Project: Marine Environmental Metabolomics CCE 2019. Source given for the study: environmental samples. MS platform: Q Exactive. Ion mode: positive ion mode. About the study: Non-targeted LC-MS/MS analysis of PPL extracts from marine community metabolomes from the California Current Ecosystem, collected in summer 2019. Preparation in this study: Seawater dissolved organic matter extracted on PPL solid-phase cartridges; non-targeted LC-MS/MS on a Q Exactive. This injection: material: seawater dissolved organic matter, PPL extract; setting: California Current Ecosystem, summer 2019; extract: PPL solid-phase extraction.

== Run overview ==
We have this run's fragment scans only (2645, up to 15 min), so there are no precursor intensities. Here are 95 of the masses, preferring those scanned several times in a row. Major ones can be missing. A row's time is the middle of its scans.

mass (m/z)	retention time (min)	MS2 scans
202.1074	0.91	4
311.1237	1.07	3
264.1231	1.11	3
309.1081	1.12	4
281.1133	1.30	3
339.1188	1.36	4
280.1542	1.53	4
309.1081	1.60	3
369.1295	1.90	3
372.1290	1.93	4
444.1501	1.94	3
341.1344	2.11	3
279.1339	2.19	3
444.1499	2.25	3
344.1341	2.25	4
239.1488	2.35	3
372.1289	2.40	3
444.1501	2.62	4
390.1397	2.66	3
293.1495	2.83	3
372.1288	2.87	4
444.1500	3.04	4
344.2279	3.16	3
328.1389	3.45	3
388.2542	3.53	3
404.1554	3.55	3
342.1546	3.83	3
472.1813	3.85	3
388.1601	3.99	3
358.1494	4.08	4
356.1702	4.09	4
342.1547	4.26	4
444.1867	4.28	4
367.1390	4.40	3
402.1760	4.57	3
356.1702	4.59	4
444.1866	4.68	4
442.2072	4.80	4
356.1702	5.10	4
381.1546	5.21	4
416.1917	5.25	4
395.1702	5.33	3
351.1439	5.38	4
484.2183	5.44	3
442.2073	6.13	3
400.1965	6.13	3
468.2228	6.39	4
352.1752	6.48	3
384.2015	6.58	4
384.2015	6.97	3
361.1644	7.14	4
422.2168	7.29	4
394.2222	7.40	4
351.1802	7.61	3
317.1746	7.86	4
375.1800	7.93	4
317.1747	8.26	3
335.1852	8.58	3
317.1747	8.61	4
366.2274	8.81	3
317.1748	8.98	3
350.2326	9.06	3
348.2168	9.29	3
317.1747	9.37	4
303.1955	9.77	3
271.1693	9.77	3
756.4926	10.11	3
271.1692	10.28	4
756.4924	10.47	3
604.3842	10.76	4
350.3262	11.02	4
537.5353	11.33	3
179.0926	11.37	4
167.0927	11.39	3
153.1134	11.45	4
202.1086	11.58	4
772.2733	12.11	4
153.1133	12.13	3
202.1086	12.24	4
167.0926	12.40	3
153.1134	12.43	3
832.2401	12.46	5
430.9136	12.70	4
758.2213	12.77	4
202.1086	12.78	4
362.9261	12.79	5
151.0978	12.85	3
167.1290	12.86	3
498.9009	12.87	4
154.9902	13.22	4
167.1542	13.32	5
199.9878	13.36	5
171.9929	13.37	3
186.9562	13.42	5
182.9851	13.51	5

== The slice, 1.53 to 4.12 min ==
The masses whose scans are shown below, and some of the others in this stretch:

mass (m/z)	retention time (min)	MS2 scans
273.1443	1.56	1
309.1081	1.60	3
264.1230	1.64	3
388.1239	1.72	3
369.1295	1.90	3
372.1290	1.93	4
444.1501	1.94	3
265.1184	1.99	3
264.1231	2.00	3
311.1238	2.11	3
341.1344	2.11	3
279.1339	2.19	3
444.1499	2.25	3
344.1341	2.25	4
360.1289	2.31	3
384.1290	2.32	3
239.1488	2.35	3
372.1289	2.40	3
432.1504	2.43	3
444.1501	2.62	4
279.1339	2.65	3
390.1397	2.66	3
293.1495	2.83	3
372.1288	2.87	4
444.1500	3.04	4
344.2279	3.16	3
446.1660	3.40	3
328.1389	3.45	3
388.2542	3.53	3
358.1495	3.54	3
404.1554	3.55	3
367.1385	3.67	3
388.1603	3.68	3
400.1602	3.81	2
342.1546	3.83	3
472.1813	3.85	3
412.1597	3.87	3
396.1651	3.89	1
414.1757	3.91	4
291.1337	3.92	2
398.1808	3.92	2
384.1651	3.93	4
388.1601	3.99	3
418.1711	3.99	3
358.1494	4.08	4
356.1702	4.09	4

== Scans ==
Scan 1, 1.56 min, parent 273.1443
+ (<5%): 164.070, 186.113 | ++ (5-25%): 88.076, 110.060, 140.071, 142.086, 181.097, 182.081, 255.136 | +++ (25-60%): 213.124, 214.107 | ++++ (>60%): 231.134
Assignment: Ion formula C12H21N2O5+; adduct and structure open. Estimated probability 0.99.
Peaks: 88.076 C4H10NO+; 110.060 C6H8NO+; 140.071 C7H10NO2+; 142.086 C7H12NO2+; 164.070 C9H10NO2+; 181.097 C9H13N2O2+; 182.081 C9H12NO3+; 186.113 C9H16NO3+; 213.124 C10H17N2O3+; 214.107 C10H16NO4+; 231.134 C10H19N2O4+

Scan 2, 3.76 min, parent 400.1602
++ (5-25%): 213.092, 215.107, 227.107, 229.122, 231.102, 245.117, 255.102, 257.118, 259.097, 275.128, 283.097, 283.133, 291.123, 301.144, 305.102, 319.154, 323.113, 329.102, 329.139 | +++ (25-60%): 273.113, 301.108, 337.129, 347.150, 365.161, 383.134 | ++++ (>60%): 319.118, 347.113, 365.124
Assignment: Ion formula C18H26NO9+; adduct and structure open. Estimated probability 1.00.
Peaks: 213.092 C14H13O2+; 215.107 C14H15O2+; 227.107 C15H15O2+; 231.102 C14H15O3+; 245.117 C15H17O3+; 255.102 C16H15O3+; 257.118 C16H17O3+; 259.097 C15H15O4+; 273.113 C16H17O4+; 275.128 C16H19O4+; 283.097 C17H15O4+; 291.123 C16H19O5+; 301.108 C17H17O5+; 305.102 C16H17O6+; 319.118 C17H19O6+; 323.113 C16H19O7+; 329.102 C18H17O6+; 337.129 C17H21O7+; 347.113 C18H19O7+; 365.124 C18H21O8+; 383.134 C18H23O9+

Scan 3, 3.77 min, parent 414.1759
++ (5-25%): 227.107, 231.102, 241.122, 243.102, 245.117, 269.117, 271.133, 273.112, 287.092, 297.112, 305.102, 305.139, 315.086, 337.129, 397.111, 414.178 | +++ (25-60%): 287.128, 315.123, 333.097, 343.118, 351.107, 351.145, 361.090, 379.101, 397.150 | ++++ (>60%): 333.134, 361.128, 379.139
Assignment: Likely formula C19H24O9 ([M+NH4]+, ion C19H28NO9+). Estimated probability 0.99.
Peaks: 227.107 C15H15O2+; 231.102 C14H15O3+; 241.122 C16H17O2+; 245.117 C15H17O3+; 269.117 C17H17O3+; 271.133 C17H19O3+; 273.112 C16H17O4+; 287.092 C16H15O5+; 287.128 C17H19O4+; 297.112 C18H17O4+; 305.102 C16H17O6+; 305.139 C17H21O5+; 315.123 C18H19O5+; 333.134 C18H21O6+; 337.129 C17H21O7+; 343.118 C19H19O6+; 351.145 C18H23O7+; 361.128 C19H21O7+; 379.139 C19H23O8+; 397.150 C19H25O9+; 414.178 C19H28NO9+ precursor

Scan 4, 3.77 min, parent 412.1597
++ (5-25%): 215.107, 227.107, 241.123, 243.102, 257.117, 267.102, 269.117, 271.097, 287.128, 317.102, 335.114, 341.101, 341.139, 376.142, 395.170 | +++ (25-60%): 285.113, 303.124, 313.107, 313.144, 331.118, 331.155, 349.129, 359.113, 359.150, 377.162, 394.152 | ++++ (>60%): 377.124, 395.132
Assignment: Ion formula C19H26NO9+; adduct and structure open. Estimated probability 0.99.
Peaks: 215.107 C14H15O2+; 227.107 C15H15O2+; 241.123 C16H17O2+; 243.102 C15H15O3+; 257.117 C16H17O3+; 267.102 C17H15O3+; 269.117 C17H17O3+; 271.097 C16H15O4+; 285.113 C17H17O4+; 287.128 C17H19O4+; 303.124 C17H19O5+; 313.107 C18H17O5+; 317.102 C17H17O6+; 331.118 C18H19O6+; 335.114 C17H19O7+; 349.129 C18H21O7+; 359.113 C19H19O7+; 377.124 C19H21O8+; 394.152 C19H24NO8+

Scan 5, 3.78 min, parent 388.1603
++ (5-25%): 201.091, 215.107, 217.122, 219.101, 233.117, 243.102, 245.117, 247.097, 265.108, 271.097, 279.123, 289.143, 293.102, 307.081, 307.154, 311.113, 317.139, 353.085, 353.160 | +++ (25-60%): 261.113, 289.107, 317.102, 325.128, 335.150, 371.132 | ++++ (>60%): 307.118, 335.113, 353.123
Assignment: Likely formula C17H22O9 ([M+NH4]+, ion C17H26NO9+). Estimated probability 0.99.
Peaks: 201.091 C13H13O2+; 215.107 C14H15O2+; 233.117 C14H17O3+; 243.102 C15H15O3+; 245.117 C15H17O3+; 247.097 C14H15O4+; 261.113 C15H17O4+; 265.108 C14H17O5+; 271.097 C16H15O4+; 279.123 C15H19O5+; 289.107 C16H17O5+; 293.102 C15H17O6+; 307.081 C15H15O7+; 307.118 C16H19O6+; 311.113 C15H19O7+; 317.102 C17H17O6+; 325.128 C16H21O7+; 335.113 C17H19O7+; 353.123 C17H21O8+

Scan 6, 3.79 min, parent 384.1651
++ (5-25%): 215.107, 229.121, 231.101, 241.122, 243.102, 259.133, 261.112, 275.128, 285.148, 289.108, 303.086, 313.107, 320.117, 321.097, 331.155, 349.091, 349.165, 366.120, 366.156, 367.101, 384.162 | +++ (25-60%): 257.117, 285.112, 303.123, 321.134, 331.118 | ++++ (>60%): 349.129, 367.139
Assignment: Ion formula C18H26NO8+; adduct and structure open. Estimated probability 1.00.
Peaks: 215.107 C14H15O2+; 243.102 C15H15O3+; 257.117 C16H17O3+; 259.133 C16H19O3+; 261.112 C15H17O4+; 275.128 C16H19O4+; 285.112 C17H17O4+; 289.108 C16H17O5+; 303.086 C16H15O6+; 303.123 C17H19O5+; 313.107 C18H17O5+; 321.134 C17H21O6+; 331.118 C18H19O6+; 349.129 C18H21O7+; 366.156 C18H24NO7+; 367.139 C18H23O8+

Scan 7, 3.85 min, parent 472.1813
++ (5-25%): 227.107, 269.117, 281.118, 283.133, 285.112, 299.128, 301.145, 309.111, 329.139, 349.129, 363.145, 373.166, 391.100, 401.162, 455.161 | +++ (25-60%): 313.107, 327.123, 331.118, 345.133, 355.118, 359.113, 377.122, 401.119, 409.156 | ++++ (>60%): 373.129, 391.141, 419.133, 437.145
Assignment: Likely formula C21H26O11 ([M+NH4]+, ion C21H30NO11+). Estimated probability 0.97.
Peaks: 227.107 C15H15O2+; 281.118 C18H17O3+; 283.133 C18H19O3+; 299.128 C18H19O4+; 301.145 C18H21O4+; 313.107 C18H17O5+; 327.123 C19H19O5+; 329.139 C19H21O5+; 331.118 C18H19O6+; 345.133 C19H21O6+; 349.129 C18H21O7+; 355.118 C20H19O6+; 359.113 C19H19O7+; 363.145 C19H23O7+; 373.129 C20H21O7+; 391.141 C20H23O8+; 437.145 C21H25O10+

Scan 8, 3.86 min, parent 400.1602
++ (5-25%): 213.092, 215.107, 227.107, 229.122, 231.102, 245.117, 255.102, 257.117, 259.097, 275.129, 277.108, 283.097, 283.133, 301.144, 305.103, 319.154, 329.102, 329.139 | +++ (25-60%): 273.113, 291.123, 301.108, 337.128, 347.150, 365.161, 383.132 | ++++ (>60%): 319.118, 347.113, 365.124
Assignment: Likely formula C18H22O9 ([M+NH4]+, ion C18H26NO9+). Estimated probability 0.99.
Peaks: 213.092 C14H13O2+; 215.107 C14H15O2+; 227.107 C15H15O2+; 231.102 C14H15O3+; 255.102 C16H15O3+; 257.117 C16H17O3+; 259.097 C15H15O4+; 273.113 C16H17O4+; 275.129 C16H19O4+; 277.108 C15H17O5+; 283.097 C17H15O4+; 291.123 C16H19O5+; 301.108 C17H17O5+; 305.103 C16H17O6+; 319.118 C17H19O6+; 329.102 C18H17O6+; 347.113 C18H19O7+; 365.124 C18H21O8+

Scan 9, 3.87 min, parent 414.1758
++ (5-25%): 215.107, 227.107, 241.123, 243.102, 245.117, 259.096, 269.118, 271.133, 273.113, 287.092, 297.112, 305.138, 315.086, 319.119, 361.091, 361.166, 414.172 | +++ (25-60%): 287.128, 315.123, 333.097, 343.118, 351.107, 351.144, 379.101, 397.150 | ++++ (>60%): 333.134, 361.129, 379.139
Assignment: Likely formula C19H24O9 ([M+NH4]+, ion C19H28NO9+). Estimated probability 0.97.
Peaks: 215.107 C14H15O2+; 227.107 C15H15O2+; 241.123 C16H17O2+; 245.117 C15H17O3+; 269.118 C17H17O3+; 271.133 C17H19O3+; 273.113 C16H17O4+; 287.092 C16H15O5+; 287.128 C17H19O4+; 297.112 C18H17O4+; 305.138 C17H21O5+; 315.086 C17H15O6+; 315.123 C18H19O5+; 319.119 C17H19O6+; 333.134 C18H21O6+; 343.118 C19H19O6+; 351.107 C17H19O8+; 351.144 C18H23O7+; 361.129 C19H21O7+; 379.139 C19H23O8+; 397.150 C19H25O9+

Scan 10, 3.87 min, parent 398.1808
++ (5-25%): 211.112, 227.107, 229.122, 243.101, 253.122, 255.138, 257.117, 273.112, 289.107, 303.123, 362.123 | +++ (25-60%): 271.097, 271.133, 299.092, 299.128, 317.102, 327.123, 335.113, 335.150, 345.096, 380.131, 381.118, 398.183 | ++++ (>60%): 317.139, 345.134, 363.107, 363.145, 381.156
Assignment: Likely formula C19H24O8 ([M+NH4]+, ion C19H28NO8+). Estimated probability 0.99.
Peaks: 211.112 C15H15O+; 253.122 C17H17O2+; 255.138 C17H19O2+; 271.097 C16H15O4+; 271.133 C17H19O3+; 273.112 C16H17O4+; 289.107 C16H17O5+; 299.092 C17H15O5+; 299.128 C18H19O4+; 303.123 C17H19O5+; 317.102 C17H17O6+; 317.139 C18H21O5+; 327.123 C19H19O5+; 335.113 C17H19O7+; 335.150 C18H23O6+; 345.134 C19H21O6+; 363.145 C19H23O7+; 381.156 C19H25O8+; 398.183 C19H28NO8+ precursor

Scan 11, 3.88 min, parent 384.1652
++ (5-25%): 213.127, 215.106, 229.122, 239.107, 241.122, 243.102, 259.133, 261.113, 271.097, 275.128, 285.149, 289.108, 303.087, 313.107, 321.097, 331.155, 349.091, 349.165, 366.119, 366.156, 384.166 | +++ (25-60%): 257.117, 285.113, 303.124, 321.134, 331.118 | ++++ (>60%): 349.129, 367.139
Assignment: Ion formula C18H26NO8+; adduct and structure open. Estimated probability 1.00.
Peaks: 213.127 C15H17O+; 239.107 C16H15O2+; 241.122 C16H17O2+; 243.102 C15H15O3+; 257.117 C16H17O3+; 261.113 C15H17O4+; 271.097 C16H15O4+; 275.128 C16H19O4+; 285.113 C17H17O4+; 289.108 C16H17O5+; 303.087 C16H15O6+; 303.124 C17H19O5+; 313.107 C18H17O5+; 321.097 C16H17O7+; 321.134 C17H21O6+; 331.118 C18H19O6+; 349.129 C18H21O7+; 366.156 C18H24NO7+; 367.139 C18H23O8+; 384.166 C18H26NO8+ precursor

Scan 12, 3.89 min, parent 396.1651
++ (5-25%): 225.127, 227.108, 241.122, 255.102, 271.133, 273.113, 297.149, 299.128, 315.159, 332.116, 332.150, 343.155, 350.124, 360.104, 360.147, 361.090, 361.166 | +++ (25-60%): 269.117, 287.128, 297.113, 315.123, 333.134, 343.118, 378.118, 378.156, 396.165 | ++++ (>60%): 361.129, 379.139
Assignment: Ion formula C19H26NO8+; adduct and structure open. Estimated probability 1.00.
Peaks: 225.127 C16H17O+; 227.108 C15H15O2+; 241.122 C16H17O2+; 255.102 C16H15O3+; 269.117 C17H17O3+; 271.133 C17H19O3+; 273.113 C16H17O4+; 287.128 C17H19O4+; 297.113 C18H17O4+; 299.128 C18H19O4+; 315.123 C18H19O5+; 332.150 C18H22NO5+; 333.134 C18H21O6+; 343.118 C19H19O6+; 350.124 C17H20NO7+; 360.147 C19H22NO6+; 361.129 C19H21O7+; 378.156 C19H24NO7+; 379.139 C19H23O8+; 396.165 C19H26NO8+ precursor

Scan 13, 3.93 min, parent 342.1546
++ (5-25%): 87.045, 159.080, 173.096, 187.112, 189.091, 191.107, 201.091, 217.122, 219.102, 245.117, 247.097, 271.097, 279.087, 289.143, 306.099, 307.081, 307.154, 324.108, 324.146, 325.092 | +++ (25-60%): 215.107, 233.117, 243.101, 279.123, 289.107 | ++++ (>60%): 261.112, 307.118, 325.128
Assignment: Ion formula C16H24NO7+; adduct and structure open. Estimated probability 1.00.
Peaks: 87.045 C4H7O2+; 159.080 C11H11O+; 187.112 C13H15O+; 189.091 C12H13O2+; 191.107 C12H15O2+; 201.091 C13H13O2+; 215.107 C14H15O2+; 217.122 C14H17O2+; 219.102 C13H15O3+; 233.117 C14H17O3+; 243.101 C15H15O3+; 245.117 C15H17O3+; 247.097 C14H15O4+; 261.112 C15H17O4+; 271.097 C16H15O4+; 279.087 C14H15O6+; 279.123 C15H19O5+; 289.107 C16H17O5+; 307.118 C16H19O6+; 324.146 C16H22NO6+

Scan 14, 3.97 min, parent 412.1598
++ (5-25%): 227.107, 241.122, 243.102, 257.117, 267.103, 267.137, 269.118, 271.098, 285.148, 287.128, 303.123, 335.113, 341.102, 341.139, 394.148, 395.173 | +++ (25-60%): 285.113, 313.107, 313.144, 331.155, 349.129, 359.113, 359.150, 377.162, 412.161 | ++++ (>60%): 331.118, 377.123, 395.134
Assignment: Likely formula C19H22O9 ([M+NH4]+, ion C19H26NO9+). Estimated probability 0.91.
Peaks: 227.107 C15H15O2+; 241.122 C16H17O2+; 243.102 C15H15O3+; 257.117 C16H17O3+; 267.103 C17H15O3+; 269.118 C17H17O3+; 271.098 C16H15O4+; 285.113 C17H17O4+; 285.148 C18H21O3+; 287.128 C17H19O4+; 303.123 C17H19O5+; 313.107 C18H17O5+; 331.118 C18H19O6+; 335.113 C17H19O7+; 341.102 C19H17O6+; 349.129 C18H21O7+; 359.113 C19H19O7+; 377.123 C19H21O8+; 395.134 C19H23O9+; 412.161 C19H26NO9+ precursor

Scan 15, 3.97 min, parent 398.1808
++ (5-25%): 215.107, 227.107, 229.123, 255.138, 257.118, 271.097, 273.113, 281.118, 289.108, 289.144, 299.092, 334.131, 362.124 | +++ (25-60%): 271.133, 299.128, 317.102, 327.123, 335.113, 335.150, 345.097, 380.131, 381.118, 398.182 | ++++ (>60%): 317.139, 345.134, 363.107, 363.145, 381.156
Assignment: Likely formula C19H24O8 ([M+NH4]+, ion C19H28NO8+). Estimated probability 0.99.
Peaks: 215.107 C14H15O2+; 229.123 C15H17O2+; 255.138 C17H19O2+; 257.118 C16H17O3+; 271.097 C16H15O4+; 271.133 C17H19O3+; 273.113 C16H17O4+; 281.118 C18H17O3+; 289.108 C16H17O5+; 289.144 C17H21O4+; 299.092 C17H15O5+; 299.128 C18H19O4+; 317.102 C17H17O6+; 317.139 C18H21O5+; 327.123 C19H19O5+; 335.113 C17H19O7+; 335.150 C18H23O6+; 345.134 C19H21O6+; 363.145 C19H23O7+; 381.156 C19H25O8+; 398.182 C19H28NO8+ precursor

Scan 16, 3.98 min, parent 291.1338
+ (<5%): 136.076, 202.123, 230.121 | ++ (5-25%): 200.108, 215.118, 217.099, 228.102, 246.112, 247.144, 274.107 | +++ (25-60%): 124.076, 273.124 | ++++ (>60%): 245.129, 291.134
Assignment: Ion formula C15H19N2O4+; adduct and structure open. Estimated probability 1.00.
Peaks: 124.076 C7H10NO+; 136.076 C8H10NO+; 200.108 C13H14NO+; 202.123 C13H16NO+; 215.118 C13H15N2O+; 217.099 C12H13N2O2+; 228.102 C14H14NO2+; 245.129 C14H17N2O2+; 246.112 C14H16NO3+; 247.144 C14H19N2O2+; 273.124 C15H17N2O3+; 274.107 C15H16NO4+; 291.134 C15H19N2O4+ precursor

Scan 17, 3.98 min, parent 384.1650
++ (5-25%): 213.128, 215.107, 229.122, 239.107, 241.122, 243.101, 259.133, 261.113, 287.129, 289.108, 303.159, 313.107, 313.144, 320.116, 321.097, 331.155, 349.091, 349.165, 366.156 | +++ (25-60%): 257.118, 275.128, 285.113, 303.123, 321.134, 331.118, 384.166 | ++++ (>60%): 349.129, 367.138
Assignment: Likely formula C18H22O8 ([M+NH4]+, ion C18H26NO8+). Estimated probability 0.98.
Peaks: 213.128 C15H17O+; 215.107 C14H15O2+; 229.122 C15H17O2+; 239.107 C16H15O2+; 241.122 C16H17O2+; 243.101 C15H15O3+; 257.118 C16H17O3+; 261.113 C15H17O4+; 275.128 C16H19O4+; 285.113 C17H17O4+; 287.129 C17H19O4+; 289.108 C16H17O5+; 303.123 C17H19O5+; 313.107 C18H17O5+; 321.097 C16H17O7+; 321.134 C17H21O6+; 331.118 C18H19O6+; 349.129 C18H21O7+; 366.156 C18H24NO7+; 384.166 C18H26NO8+ precursor

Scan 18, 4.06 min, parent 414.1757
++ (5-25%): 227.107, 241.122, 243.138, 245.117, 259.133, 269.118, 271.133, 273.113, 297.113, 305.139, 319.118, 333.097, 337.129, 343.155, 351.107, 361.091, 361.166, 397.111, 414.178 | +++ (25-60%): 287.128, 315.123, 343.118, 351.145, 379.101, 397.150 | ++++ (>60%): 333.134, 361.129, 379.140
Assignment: Likely formula C19H24O9 ([M+NH4]+, ion C19H28NO9+). Estimated probability 0.98.
Peaks: 227.107 C15H15O2+; 241.122 C16H17O2+; 243.138 C16H19O2+; 259.133 C16H19O3+; 269.118 C17H17O3+; 271.133 C17H19O3+; 273.113 C16H17O4+; 287.128 C17H19O4+; 297.113 C18H17O4+; 305.139 C17H21O5+; 315.123 C18H19O5+; 319.118 C17H19O6+; 333.097 C17H17O7+; 333.134 C18H21O6+; 337.129 C17H21O7+; 343.118 C19H19O6+; 351.145 C18H23O7+; 361.129 C19H21O7+; 379.140 C19H23O8+; 397.150 C19H25O9+; 414.178 C19H28NO9+ precursor

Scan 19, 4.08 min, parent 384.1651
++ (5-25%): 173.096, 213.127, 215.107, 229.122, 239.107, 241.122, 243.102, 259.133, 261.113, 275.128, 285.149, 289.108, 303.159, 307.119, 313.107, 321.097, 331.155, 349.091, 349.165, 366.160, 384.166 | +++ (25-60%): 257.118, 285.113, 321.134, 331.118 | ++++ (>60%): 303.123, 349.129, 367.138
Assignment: Likely formula C18H22O8 ([M+NH4]+, ion C18H26NO8+). Estimated probability 0.97.
Peaks: 213.127 C15H17O+; 215.107 C14H15O2+; 239.107 C16H15O2+; 241.122 C16H17O2+; 243.102 C15H15O3+; 257.118 C16H17O3+; 259.133 C16H19O3+; 261.113 C15H17O4+; 275.128 C16H19O4+; 285.113 C17H17O4+; 289.108 C16H17O5+; 303.123 C17H19O5+; 307.119 C16H19O6+; 313.107 C18H17O5+; 321.097 C16H17O7+; 321.134 C17H21O6+; 331.118 C18H19O6+; 349.129 C18H21O7+; 384.166 C18H26NO8+ precursor

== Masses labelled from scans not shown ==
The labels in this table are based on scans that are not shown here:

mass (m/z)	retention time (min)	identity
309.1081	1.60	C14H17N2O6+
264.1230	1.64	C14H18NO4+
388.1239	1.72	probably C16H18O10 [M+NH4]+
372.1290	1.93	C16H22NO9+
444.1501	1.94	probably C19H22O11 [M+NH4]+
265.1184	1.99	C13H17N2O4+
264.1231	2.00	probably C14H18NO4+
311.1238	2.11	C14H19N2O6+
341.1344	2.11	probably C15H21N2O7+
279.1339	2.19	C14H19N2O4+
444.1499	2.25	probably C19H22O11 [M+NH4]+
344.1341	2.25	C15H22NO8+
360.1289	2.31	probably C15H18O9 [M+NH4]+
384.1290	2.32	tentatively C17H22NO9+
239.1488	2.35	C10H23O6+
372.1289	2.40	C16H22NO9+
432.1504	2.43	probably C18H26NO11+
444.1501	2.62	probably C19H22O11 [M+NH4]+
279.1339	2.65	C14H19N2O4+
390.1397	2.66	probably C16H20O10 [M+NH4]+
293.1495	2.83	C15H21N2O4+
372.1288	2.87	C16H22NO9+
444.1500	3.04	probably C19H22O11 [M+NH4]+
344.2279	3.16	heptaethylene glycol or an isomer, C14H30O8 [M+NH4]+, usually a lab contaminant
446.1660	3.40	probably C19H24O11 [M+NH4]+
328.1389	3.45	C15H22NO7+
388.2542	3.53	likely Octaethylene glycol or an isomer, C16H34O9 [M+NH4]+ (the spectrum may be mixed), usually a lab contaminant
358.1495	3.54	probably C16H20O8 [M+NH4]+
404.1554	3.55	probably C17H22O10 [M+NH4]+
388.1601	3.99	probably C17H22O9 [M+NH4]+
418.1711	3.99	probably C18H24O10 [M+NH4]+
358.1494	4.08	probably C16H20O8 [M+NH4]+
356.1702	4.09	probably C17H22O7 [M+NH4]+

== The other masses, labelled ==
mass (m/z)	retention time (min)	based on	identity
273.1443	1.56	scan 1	C12H21N2O5+
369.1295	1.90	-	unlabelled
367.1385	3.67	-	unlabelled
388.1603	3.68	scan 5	probably C17H22O9 [M+NH4]+
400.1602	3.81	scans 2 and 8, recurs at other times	probably C18H22O9 [M+NH4]+ (perhaps background, or a peak's tail)
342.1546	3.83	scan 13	C16H24NO7+
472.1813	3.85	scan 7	probably C21H26O11 [M+NH4]+
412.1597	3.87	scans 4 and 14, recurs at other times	probably C19H22O9 [M+NH4]+ (perhaps background, or a peak's tail)
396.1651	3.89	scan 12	C19H26NO8+
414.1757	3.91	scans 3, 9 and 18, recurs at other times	probably C19H24O9 [M+NH4]+ (perhaps background, or a peak's tail)
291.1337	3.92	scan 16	C15H19N2O4+
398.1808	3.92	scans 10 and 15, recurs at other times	probably C19H24O8 [M+NH4]+ (perhaps background, or a peak's tail)
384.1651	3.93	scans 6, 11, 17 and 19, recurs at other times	probably C18H22O8 [M+NH4]+ (perhaps background, or a peak's tail)